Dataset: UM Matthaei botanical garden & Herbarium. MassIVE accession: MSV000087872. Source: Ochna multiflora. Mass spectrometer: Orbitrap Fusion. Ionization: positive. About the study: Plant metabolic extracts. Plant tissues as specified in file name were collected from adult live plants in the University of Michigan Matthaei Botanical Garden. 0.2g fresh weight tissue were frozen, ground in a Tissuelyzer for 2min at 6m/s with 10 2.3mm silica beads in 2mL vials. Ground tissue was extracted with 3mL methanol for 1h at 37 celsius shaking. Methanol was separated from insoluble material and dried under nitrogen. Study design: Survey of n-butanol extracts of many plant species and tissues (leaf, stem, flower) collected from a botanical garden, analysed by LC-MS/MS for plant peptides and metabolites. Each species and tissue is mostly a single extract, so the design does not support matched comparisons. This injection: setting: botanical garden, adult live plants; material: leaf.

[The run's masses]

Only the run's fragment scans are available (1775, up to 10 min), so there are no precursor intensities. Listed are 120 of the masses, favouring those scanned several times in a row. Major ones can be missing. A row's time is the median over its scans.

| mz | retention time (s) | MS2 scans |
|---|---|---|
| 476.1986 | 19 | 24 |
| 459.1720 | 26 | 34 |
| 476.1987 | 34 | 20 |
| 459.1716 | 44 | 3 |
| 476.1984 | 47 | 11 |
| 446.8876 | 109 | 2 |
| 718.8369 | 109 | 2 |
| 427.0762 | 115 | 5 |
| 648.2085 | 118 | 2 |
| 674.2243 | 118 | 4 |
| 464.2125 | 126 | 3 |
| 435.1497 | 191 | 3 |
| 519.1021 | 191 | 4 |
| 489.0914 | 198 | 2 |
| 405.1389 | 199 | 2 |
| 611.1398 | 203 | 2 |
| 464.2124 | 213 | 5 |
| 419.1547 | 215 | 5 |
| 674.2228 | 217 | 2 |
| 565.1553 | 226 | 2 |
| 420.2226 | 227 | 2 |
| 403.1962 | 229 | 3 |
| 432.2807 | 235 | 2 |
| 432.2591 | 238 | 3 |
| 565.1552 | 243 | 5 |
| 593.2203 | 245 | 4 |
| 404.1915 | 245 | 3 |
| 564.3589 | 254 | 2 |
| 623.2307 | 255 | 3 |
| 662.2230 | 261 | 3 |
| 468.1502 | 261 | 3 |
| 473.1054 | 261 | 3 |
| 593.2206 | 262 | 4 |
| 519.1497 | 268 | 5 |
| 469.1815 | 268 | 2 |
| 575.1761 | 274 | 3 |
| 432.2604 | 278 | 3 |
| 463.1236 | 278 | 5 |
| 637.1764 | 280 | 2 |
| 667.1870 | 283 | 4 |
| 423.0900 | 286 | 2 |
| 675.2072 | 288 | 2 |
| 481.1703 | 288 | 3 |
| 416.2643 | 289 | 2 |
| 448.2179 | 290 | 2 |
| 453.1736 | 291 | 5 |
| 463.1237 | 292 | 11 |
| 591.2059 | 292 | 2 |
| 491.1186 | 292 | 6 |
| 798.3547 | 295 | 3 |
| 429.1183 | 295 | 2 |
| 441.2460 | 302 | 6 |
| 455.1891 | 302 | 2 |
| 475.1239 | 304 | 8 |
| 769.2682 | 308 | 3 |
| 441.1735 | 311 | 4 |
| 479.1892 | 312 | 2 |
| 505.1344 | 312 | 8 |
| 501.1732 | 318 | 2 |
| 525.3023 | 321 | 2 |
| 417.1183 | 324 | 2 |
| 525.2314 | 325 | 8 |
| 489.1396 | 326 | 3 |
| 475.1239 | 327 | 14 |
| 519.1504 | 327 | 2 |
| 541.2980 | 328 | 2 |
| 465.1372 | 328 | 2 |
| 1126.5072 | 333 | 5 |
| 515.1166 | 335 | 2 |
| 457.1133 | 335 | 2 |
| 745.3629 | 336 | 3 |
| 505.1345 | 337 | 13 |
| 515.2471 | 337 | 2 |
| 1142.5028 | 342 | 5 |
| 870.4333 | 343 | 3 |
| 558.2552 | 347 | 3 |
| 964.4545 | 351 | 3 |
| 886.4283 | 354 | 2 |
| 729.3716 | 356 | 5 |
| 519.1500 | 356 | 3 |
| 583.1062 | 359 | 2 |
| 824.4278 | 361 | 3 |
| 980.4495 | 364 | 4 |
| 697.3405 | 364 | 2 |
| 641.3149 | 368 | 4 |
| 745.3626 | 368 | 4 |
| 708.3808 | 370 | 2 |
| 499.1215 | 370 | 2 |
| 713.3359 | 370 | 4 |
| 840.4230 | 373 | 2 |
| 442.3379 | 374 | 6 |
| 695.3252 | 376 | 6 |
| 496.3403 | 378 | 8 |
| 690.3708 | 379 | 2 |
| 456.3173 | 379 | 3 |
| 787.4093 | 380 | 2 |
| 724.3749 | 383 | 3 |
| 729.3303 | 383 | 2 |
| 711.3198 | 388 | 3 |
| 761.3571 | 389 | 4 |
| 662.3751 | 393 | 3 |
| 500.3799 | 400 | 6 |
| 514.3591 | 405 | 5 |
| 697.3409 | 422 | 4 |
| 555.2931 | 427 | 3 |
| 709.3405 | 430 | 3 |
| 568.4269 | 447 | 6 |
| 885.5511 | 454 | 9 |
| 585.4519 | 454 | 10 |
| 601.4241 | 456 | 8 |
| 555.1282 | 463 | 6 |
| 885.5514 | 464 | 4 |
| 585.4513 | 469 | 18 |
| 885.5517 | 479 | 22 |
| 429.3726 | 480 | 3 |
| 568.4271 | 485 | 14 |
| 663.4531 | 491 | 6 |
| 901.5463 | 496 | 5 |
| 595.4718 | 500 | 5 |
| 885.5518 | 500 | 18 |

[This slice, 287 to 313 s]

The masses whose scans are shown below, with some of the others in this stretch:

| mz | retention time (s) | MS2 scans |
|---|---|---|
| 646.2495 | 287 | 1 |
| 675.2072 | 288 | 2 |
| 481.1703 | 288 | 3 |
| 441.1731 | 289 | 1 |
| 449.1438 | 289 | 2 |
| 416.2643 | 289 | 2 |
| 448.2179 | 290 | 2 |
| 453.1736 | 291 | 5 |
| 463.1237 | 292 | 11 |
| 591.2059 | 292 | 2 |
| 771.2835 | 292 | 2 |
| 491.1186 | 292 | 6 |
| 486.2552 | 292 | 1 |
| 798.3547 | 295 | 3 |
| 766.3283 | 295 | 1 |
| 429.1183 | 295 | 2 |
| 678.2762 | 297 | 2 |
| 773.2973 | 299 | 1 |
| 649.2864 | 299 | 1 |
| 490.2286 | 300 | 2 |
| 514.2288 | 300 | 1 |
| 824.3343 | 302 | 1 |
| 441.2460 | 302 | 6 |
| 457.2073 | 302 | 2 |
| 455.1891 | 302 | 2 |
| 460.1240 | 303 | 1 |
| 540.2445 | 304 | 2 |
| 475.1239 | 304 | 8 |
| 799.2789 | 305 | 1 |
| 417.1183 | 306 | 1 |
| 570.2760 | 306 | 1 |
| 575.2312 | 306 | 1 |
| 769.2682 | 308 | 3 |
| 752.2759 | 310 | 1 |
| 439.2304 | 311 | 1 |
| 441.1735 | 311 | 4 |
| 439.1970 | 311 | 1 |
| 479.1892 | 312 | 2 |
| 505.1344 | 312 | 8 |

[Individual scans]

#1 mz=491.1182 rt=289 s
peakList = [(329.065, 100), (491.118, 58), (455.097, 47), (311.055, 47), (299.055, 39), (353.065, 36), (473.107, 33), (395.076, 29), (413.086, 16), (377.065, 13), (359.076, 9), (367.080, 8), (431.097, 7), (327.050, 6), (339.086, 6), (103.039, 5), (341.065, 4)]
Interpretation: [M+H]+ of C23H22O12; a weak lead is CC(=O)OCC1OC(c2c(O)cc(O)c3c(=O)cc(-c4ccc(O)c(O)c4)oc23)C(O)C(O)C1O or something close to it. Class: Flavonoids.
Fragment ions:
- 103.039 C4H7O3+
- 299.055 C16H11O6+
- 311.055 C17H11O6+
- 327.050 C17H11O7+
- 329.065 C17H13O7+
- 339.086 C19H15O6+
- 341.065 C18H13O7+
- 353.065 C19H13O7+
- 359.076 C18H15O8+
- 367.080 C20H15O7+
- 377.065 C21H13O7+
- 395.076 C21H15O8+
- 413.086 C21H17O9+
- 431.097 C21H19O10+
- 455.097 C23H19O10+
- 473.107 C23H21O11+
- 491.118 precursor

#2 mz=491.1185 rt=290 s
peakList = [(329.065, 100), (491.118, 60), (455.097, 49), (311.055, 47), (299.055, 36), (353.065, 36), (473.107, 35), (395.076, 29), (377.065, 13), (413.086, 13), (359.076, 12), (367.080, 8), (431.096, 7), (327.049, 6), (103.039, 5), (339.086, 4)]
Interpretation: [M+H]+ of C23H22O12; a weak lead is CC(=O)OCC1OC(c2c(O)cc(O)c3c(=O)cc(-c4ccc(O)c(O)c4)oc23)C(O)C(O)C1O or something close to it. Class: Flavonoids.
Fragment ions:
- 103.039 C4H7O3+
- 299.055 C16H11O6+
- 311.055 C17H11O6+
- 327.049 C17H11O7+
- 329.065 C17H13O7+
- 339.086 C19H15O6+
- 353.065 C19H13O7+
- 359.076 C18H15O8+
- 377.065 C21H13O7+
- 395.076 C21H15O8+
- 413.086 C21H17O9+
- 455.097 C23H19O10+
- 473.107 C23H21O11+
- 491.118 precursor

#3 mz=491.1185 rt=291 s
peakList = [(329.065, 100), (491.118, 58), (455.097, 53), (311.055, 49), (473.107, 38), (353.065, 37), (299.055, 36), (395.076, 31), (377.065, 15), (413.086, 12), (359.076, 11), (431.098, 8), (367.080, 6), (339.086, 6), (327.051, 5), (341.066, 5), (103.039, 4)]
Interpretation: [M+H]+ of C23H22O12; a weak lead is CC(=O)OCC1OC(c2c(O)cc(O)c3c(=O)cc(-c4ccc(O)c(O)c4)oc23)C(O)C(O)C1O or something close to it.
Fragment ions:
- 103.039 C4H7O3+
- 299.055 C16H11O6+
- 311.055 C17H11O6+
- 327.051 C17H11O7+
- 329.065 C17H13O7+
- 339.086 C19H15O6+
- 341.066 C18H13O7+
- 353.065 C19H13O7+
- 359.076 C18H15O8+
- 395.076 C21H15O8+
- 413.086 C21H17O9+
- 431.098 C21H19O10+
- 455.097 C23H19O10+
- 473.107 C23H21O11+
- 491.118 precursor

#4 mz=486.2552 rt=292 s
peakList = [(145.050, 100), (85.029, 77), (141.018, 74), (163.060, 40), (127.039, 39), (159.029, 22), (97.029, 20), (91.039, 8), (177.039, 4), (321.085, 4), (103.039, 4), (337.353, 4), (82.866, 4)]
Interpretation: C20H40NO12+; most likely C20H36O12 as [M+NH4]+. No structure assigned.
Fragment ions:
- 85.029 C4H5O2+
- 91.039 C3H7O3+
- 97.029 C5H5O2+
- 103.039 C4H7O3+
- 127.039 C6H7O3+
- 141.018 C6H5O4+
- 145.050 C6H9O4+
- 159.029 C6H7O5+
- 163.060 C6H11O5+
- 177.039 C6H9O6+

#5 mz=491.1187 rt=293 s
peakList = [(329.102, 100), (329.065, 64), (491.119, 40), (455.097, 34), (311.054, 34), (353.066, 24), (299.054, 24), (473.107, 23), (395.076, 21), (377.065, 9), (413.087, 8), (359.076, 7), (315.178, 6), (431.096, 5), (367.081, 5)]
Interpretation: [M+H]+ of C23H22O12; a weak lead is CC(=O)OCC1OC(c2c(O)cc(O)c3c(=O)cc(-c4ccc(O)c(O)c4)oc23)C(O)C(O)C1O or something close to it.
Fragment ions:
- 299.054 C16H11O6+
- 311.054 C17H11O6+
- 329.065 C17H13O7+
- 329.102 C18H17O6+
- 353.066 C19H13O7+
- 359.076 C18H15O8+
- 367.081 C20H15O7+
- 377.065 C21H13O7+
- 395.076 C21H15O8+
- 413.087 C21H17O9+
- 455.097 C23H19O10+
- 473.107 C23H21O11+
- 491.119 precursor

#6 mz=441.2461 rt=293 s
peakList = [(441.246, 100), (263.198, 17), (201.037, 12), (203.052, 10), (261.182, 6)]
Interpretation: C21H38NaO8+; most likely C21H38O8 as [M+Na]+. No structure assigned.
Fragment ions:
- 201.037 C6H10NaO6+
- 203.052 C6H12NaO6+
- 261.182 C15H26NaO2+
- 263.198 C15H28NaO2+
- 441.246 precursor

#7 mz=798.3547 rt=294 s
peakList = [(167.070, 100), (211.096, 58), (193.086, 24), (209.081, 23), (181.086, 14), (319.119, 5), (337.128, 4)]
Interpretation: C38H56NO17+; most likely C38H52O17 as [M+NH4]+. No structure assigned.
Fragment ions:
- 167.070 C9H11O3+
- 181.086 C10H13O3+
- 193.086 C11H13O3+
- 209.081 C11H13O4+
- 211.096 C11H15O4+
- 319.119 C17H19O6+
- 337.128 C17H21O7+

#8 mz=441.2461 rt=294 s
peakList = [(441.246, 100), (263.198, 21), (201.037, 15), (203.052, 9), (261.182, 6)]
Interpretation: C21H38NaO8+; most likely C21H38O8 as [M+Na]+. No structure assigned.
Fragment ions:
- 201.037 C6H10NaO6+
- 203.052 C6H12NaO6+
- 263.198 C15H28NaO2+
- 441.246 precursor

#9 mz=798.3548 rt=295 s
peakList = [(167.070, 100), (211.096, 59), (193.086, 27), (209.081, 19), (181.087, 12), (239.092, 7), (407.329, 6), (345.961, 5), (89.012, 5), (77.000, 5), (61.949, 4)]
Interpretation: C38H56NO17+; most likely C38H52O17 as [M+NH4]+. No structure assigned.
Fragment ions:
- 167.070 C9H11O3+
- 181.087 C10H13O3+
- 193.086 C11H13O3+
- 209.081 C11H13O4+
- 211.096 C11H15O4+
- 239.092 C12H15O5+

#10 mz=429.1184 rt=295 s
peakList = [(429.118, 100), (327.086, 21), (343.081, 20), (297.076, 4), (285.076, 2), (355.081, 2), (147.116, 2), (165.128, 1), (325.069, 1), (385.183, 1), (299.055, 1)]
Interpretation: Tentative composition C22H21O9+.
Fragment ions:
- 147.116 C11H15+
- 285.076 C16H13O5+
- 297.076 C17H13O5+
- 299.055 C16H11O6+
- 327.086 C18H15O6+
- 343.081 C18H15O7+
- 355.081 C19H15O7+
- 429.118 precursor

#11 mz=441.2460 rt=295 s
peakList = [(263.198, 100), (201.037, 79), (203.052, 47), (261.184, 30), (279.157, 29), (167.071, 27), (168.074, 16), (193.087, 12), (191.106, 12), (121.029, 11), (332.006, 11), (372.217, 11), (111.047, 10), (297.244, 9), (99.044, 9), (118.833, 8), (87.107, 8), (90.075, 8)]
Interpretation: Mass differences fit C6H12O6 to 261.184. Ranked ion formulas (unconfirmed): C21H38NaO8+, score 0.57. If right, neutral C21H38O8, [M+Na]+. Assuming C21H38NaO8+: fragments: 297.244 C18H33O3+, 279.157 C14H24NaO4+, 263.198 C15H28NaO2+, 261.184 C15H26NaO2+, 203.052 C6H12NaO6+, 201.037 C6H10NaO6+, 193.087 C11H13O3+, 167.071 C9H11O3+, 121.029 C7H5O2+, 99.044 C5H7O2+. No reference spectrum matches.

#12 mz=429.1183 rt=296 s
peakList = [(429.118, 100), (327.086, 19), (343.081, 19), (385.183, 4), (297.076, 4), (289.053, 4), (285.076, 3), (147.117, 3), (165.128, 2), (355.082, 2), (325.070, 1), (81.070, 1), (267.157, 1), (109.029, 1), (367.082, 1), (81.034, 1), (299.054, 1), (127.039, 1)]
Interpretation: Tentative composition C22H21O9+.
Fragment ions:
- 81.034 C5H5O+
- 81.070 C6H9+
- 109.029 C6H5O2+
- 127.039 C6H7O3+
- 147.117 C11H15+
- 285.076 C16H13O5+
- 297.076 C17H13O5+
- 325.070 C18H13O6+
- 327.086 C18H15O6+
- 343.081 C18H15O7+
- 355.082 C19H15O7+
- 367.082 C20H15O7+
- 429.118 precursor

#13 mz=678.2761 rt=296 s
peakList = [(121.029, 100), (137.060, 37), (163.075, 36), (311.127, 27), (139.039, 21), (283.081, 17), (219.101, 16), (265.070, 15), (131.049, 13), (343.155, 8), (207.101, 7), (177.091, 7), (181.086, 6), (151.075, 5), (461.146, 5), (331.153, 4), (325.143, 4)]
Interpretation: Ranked ion formulas (unconfirmed): C33H44NO14+, score 0.60. If right, neutral C33H40O14, [M+NH4]+. Assuming C33H44NO14+: fragments: 461.146 C23H25O10+, 343.155 C20H23O5+, 311.127 C19H19O4+, 283.081 C13H15O7+, 265.070 C13H13O6+, 219.101 C13H15O3+, 207.101 C12H15O3+, 181.086 C10H13O3+, 177.091 C11H13O2+, 163.075 C10H11O2+, 151.075 C9H11O2+, 139.039 C7H7O3+, 137.060 C8H9O2+, 131.049 C9H7O+, 121.029 C7H5O2+. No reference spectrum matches.

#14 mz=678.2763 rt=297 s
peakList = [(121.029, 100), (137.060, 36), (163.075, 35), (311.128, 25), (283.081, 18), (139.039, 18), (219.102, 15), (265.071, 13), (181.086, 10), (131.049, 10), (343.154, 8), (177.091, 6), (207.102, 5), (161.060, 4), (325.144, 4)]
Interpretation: Ranked ion formulas (unconfirmed): C33H44NO14+, score 0.57. If right, neutral C33H40O14, [M+NH4]+. Assuming C33H44NO14+: fragment formulas: 343.154 C20H23O5+, 325.144 C20H21O4+, 311.128 C19H19O4+, 283.081 C13H15O7+, 265.071 C13H13O6+, 219.102 C13H15O3+, 207.102 C12H15O3+, 181.086 C10H13O3+, 177.091 C11H13O2+, 163.075 C10H11O2+, 161.060 C10H9O2+, 139.039 C7H7O3+, 137.060 C8H9O2+, 131.049 C9H7O+, 121.029 C7H5O2+. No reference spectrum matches.

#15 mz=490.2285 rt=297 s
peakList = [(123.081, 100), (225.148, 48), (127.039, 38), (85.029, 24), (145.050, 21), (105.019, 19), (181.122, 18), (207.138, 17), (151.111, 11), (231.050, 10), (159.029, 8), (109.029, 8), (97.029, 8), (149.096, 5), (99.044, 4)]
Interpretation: C22H36NO11+; most likely C22H32O11 as [M+NH4]+. No structure assigned.
Fragment ions:
- 85.029 C4H5O2+
- 97.029 C5H5O2+
- 99.044 C5H7O2+
- 105.019 C3H5O4+
- 109.029 C6H5O2+
- 123.081 C8H11O+
- 127.039 C6H7O3+
- 145.050 C6H9O4+
- 149.096 C10H13O+
- 151.111 C10H15O+
- 159.029 C6H7O5+
- 181.122 C11H17O2+
- 207.138 C13H19O2+
- 225.148 C13H21O3+
- 231.050 C9H11O7+

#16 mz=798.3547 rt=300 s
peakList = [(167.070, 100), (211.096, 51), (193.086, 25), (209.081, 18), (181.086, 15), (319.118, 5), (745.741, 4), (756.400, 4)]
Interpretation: C38H56NO17+; most likely C38H52O17 as [M+NH4]+. No structure assigned.
Fragment ions:
- 167.070 C9H11O3+
- 181.086 C10H13O3+
- 193.086 C11H13O3+
- 209.081 C11H13O4+
- 211.096 C11H15O4+
- 319.118 C17H19O6+

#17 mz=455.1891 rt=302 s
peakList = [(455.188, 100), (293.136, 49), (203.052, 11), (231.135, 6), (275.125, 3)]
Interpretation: C20H32NaO10+; most likely C20H32O10 as [M+Na]+. No structure assigned.
Fragment ions:
- 203.052 C6H12NaO6+
- 231.135 C13H20NaO2+
- 275.125 C14H20NaO4+
- 293.136 C14H22NaO5+
- 455.188 precursor

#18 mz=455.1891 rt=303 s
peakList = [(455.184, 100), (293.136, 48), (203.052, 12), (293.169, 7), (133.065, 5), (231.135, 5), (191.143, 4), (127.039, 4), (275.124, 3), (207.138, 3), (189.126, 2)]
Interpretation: Mass differences fit C6H10O5 to 293.136. Fragments with one fitting formula: 127.039 C6H7O3+. No formula scored well. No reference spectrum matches.

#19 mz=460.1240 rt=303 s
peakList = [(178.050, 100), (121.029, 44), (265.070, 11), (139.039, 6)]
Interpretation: Ion formula C22H22NO10+; adduct and structure open.
Fragment ions:
- 121.029 C7H5O2+
- 139.039 C7H7O3+
- 178.050 C9H8NO3+
- 265.070 C13H13O6+

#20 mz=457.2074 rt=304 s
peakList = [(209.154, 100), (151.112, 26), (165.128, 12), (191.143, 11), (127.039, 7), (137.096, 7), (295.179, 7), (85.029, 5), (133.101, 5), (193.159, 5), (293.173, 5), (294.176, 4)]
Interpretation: C22H33O10+; most likely C22H32O10 as [M+H]+. No structure assigned.
Chance of each structure for C22H32O10 [M+H]+:
- CC1=CC(=O)CC(C)(C)C1C=CC(C)OC1OC(COC(=O)CC(=O)O)C(O)C(O)C1O (in silico) (0.15)
- something else (0.85)
Fragment ions:
- 85.029 C4H5O2+
- 127.039 C6H7O3+
- 133.101 C10H13+
- 137.096 C9H13O+
- 151.112 C10H15O+
- 165.128 C11H17O+
- 191.143 C13H19O+
- 193.159 C13H21O+
- 209.154 C13H21O2+

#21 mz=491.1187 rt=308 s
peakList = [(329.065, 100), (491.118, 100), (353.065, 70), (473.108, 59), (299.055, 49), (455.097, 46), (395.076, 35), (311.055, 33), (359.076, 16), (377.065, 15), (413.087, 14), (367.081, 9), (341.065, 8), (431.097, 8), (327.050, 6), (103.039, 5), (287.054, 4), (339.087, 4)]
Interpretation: [M+H]+ of C23H22O12; a weak lead is CC(=O)OCC1OC(c2c(O)cc(O)c3c(=O)cc(-c4ccc(O)c(O)c4)oc23)C(O)C(O)C1O or something close to it. Class: Flavonoids.
Fragment ions:
- 103.039 C4H7O3+
- 299.055 C16H11O6+
- 311.055 C17H11O6+
- 327.050 C17H11O7+
- 329.065 C17H13O7+
- 339.087 C19H15O6+
- 341.065 C18H13O7+
- 353.065 C19H13O7+
- 359.076 C18H15O8+
- 367.081 C20H15O7+
- 377.065 C21H13O7+
- 395.076 C21H15O8+
- 413.087 C21H17O9+
- 431.097 C21H19O10+
- 455.097 C23H19O10+
- 473.108 C23H21O11+
- 491.118 precursor

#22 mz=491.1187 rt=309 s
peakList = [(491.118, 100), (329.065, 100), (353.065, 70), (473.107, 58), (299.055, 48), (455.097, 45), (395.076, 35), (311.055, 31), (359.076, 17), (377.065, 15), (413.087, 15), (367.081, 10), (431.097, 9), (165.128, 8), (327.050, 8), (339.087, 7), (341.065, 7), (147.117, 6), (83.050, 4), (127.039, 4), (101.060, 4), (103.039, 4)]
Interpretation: [M+H]+ of C23H22O12; a weak lead is CC(=O)OCC1OC(c2c(O)cc(O)c3c(=O)cc(-c4ccc(O)c(O)c4)oc23)C(O)C(O)C1O or something close to it.
Fragment ions:
- 83.050 C5H7O+
- 101.060 C5H9O2+
- 103.039 C4H7O3+
- 127.039 C6H7O3+
- 147.117 C11H15+
- 165.128 C11H17O+
- 299.055 C16H11O6+
- 311.055 C17H11O6+
- 327.050 C17H11O7+
- 329.065 C17H13O7+
- 339.087 C19H15O6+
- 341.065 C18H13O7+
- 353.065 C19H13O7+
- 359.076 C18H15O8+
- 367.081 C20H15O7+
- 377.065 C21H13O7+
- 395.076 C21H15O8+
- 413.087 C21H17O9+
- 431.097 C21H19O10+
- 455.097 C23H19O10+
- 473.107 C23H21O11+
- 491.118 precursor

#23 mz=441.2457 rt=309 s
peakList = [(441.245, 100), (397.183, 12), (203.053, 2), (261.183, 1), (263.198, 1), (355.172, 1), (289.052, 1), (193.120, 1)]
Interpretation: C21H38NaO8+; most likely C21H38O8 as [M+Na]+. No structure assigned.
Fragment ions:
- 193.120 C10H18NaO2+
- 203.053 C6H12NaO6+
- 261.183 C15H26NaO2+
- 263.198 C15H28NaO2+
- 355.172 C16H28NaO7+
- 397.183 C18H30NaO8+
- 441.245 precursor

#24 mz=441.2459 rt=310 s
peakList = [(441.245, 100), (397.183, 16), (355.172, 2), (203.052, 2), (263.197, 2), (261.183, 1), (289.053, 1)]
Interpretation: C21H38NaO8+; most likely C21H38O8 as [M+Na]+. No structure assigned.
Fragment ions:
- 203.052 C6H12NaO6+
- 261.183 C15H26NaO2+
- 397.183 C18H30NaO8+
- 441.245 precursor

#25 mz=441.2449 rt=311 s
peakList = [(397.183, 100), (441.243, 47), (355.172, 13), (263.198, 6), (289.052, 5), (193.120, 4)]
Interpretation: C21H38NaO8+; most likely C21H38O8 as [M+Na]+. No structure assigned.
Fragment ions:
- 193.120 C10H18NaO2+
- 263.198 C15H28NaO2+
- 355.172 C16H28NaO7+
- 397.183 C18H30NaO8+
- 441.243 precursor

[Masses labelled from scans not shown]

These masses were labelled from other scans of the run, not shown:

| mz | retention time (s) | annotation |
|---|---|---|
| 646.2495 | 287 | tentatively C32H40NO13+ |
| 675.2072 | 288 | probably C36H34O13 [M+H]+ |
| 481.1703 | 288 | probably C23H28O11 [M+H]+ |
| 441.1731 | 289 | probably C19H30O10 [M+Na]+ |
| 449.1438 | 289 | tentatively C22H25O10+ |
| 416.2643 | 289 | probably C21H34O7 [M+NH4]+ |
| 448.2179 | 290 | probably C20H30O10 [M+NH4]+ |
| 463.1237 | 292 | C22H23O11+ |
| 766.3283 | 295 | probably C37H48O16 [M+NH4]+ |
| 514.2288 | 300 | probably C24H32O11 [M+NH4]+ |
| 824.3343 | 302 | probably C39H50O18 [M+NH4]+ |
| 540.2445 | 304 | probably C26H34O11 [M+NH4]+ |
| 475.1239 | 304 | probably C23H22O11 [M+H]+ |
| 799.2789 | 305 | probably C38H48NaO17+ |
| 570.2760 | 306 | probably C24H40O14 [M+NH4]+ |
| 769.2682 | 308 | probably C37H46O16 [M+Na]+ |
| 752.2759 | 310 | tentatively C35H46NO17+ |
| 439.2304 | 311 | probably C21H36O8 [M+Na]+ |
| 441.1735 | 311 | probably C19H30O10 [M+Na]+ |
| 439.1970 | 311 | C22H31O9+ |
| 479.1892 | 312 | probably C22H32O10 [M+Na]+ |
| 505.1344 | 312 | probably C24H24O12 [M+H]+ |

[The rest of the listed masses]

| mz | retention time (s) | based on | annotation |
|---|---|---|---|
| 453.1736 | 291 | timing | probably [M+Na]+ of the molecule that gives 448.2179 (C20H30O10) |
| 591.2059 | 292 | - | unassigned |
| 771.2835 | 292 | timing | probably [M+Na]+ of the molecule that gives 766.3283 (C37H48O16) |
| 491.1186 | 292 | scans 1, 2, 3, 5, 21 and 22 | tentatively CC(=O)OCC1OC(c2c(O)cc(O)c3c(=O)cc(-c4ccc(O)c(O)c4)oc23)C(O)C(O)C1O or an isomer, C23H22O12 [M+H]+ |
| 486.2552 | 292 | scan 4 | probably C20H36O12 [M+NH4]+ |
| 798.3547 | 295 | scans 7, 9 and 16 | probably C38H52O17 [M+NH4]+ |
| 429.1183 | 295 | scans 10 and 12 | tentatively C22H21O9+ |
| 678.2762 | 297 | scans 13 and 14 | unassigned |
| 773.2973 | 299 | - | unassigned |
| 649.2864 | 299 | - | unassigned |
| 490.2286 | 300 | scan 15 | probably C22H32O11 [M+NH4]+ |
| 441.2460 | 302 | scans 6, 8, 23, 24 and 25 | probably C21H38O8 [M+Na]+ |
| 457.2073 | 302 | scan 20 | probably C22H32O10 [M+H]+ |
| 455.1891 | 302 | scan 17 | probably C20H32O10 [M+Na]+ |
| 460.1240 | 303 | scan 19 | C22H22NO10+ |
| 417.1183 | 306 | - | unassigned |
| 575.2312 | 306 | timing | probably [M+Na]+ of the molecule that gives 570.2760 (C24H40O14) |

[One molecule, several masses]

- At 290 s, 2 masses probably come from one molecule, C20H30O10: 448.2179 [M+NH4]+ and 453.1736 [M+Na]+.
- At 295 s, 2 masses probably come from one molecule, C37H48O16: 766.3283 [M+NH4]+ and 771.2835 [M+Na]+.
- At 306 s, 2 masses probably come from one molecule, C24H40O14: 570.2760 [M+NH4]+ and 575.2312 [M+Na]+.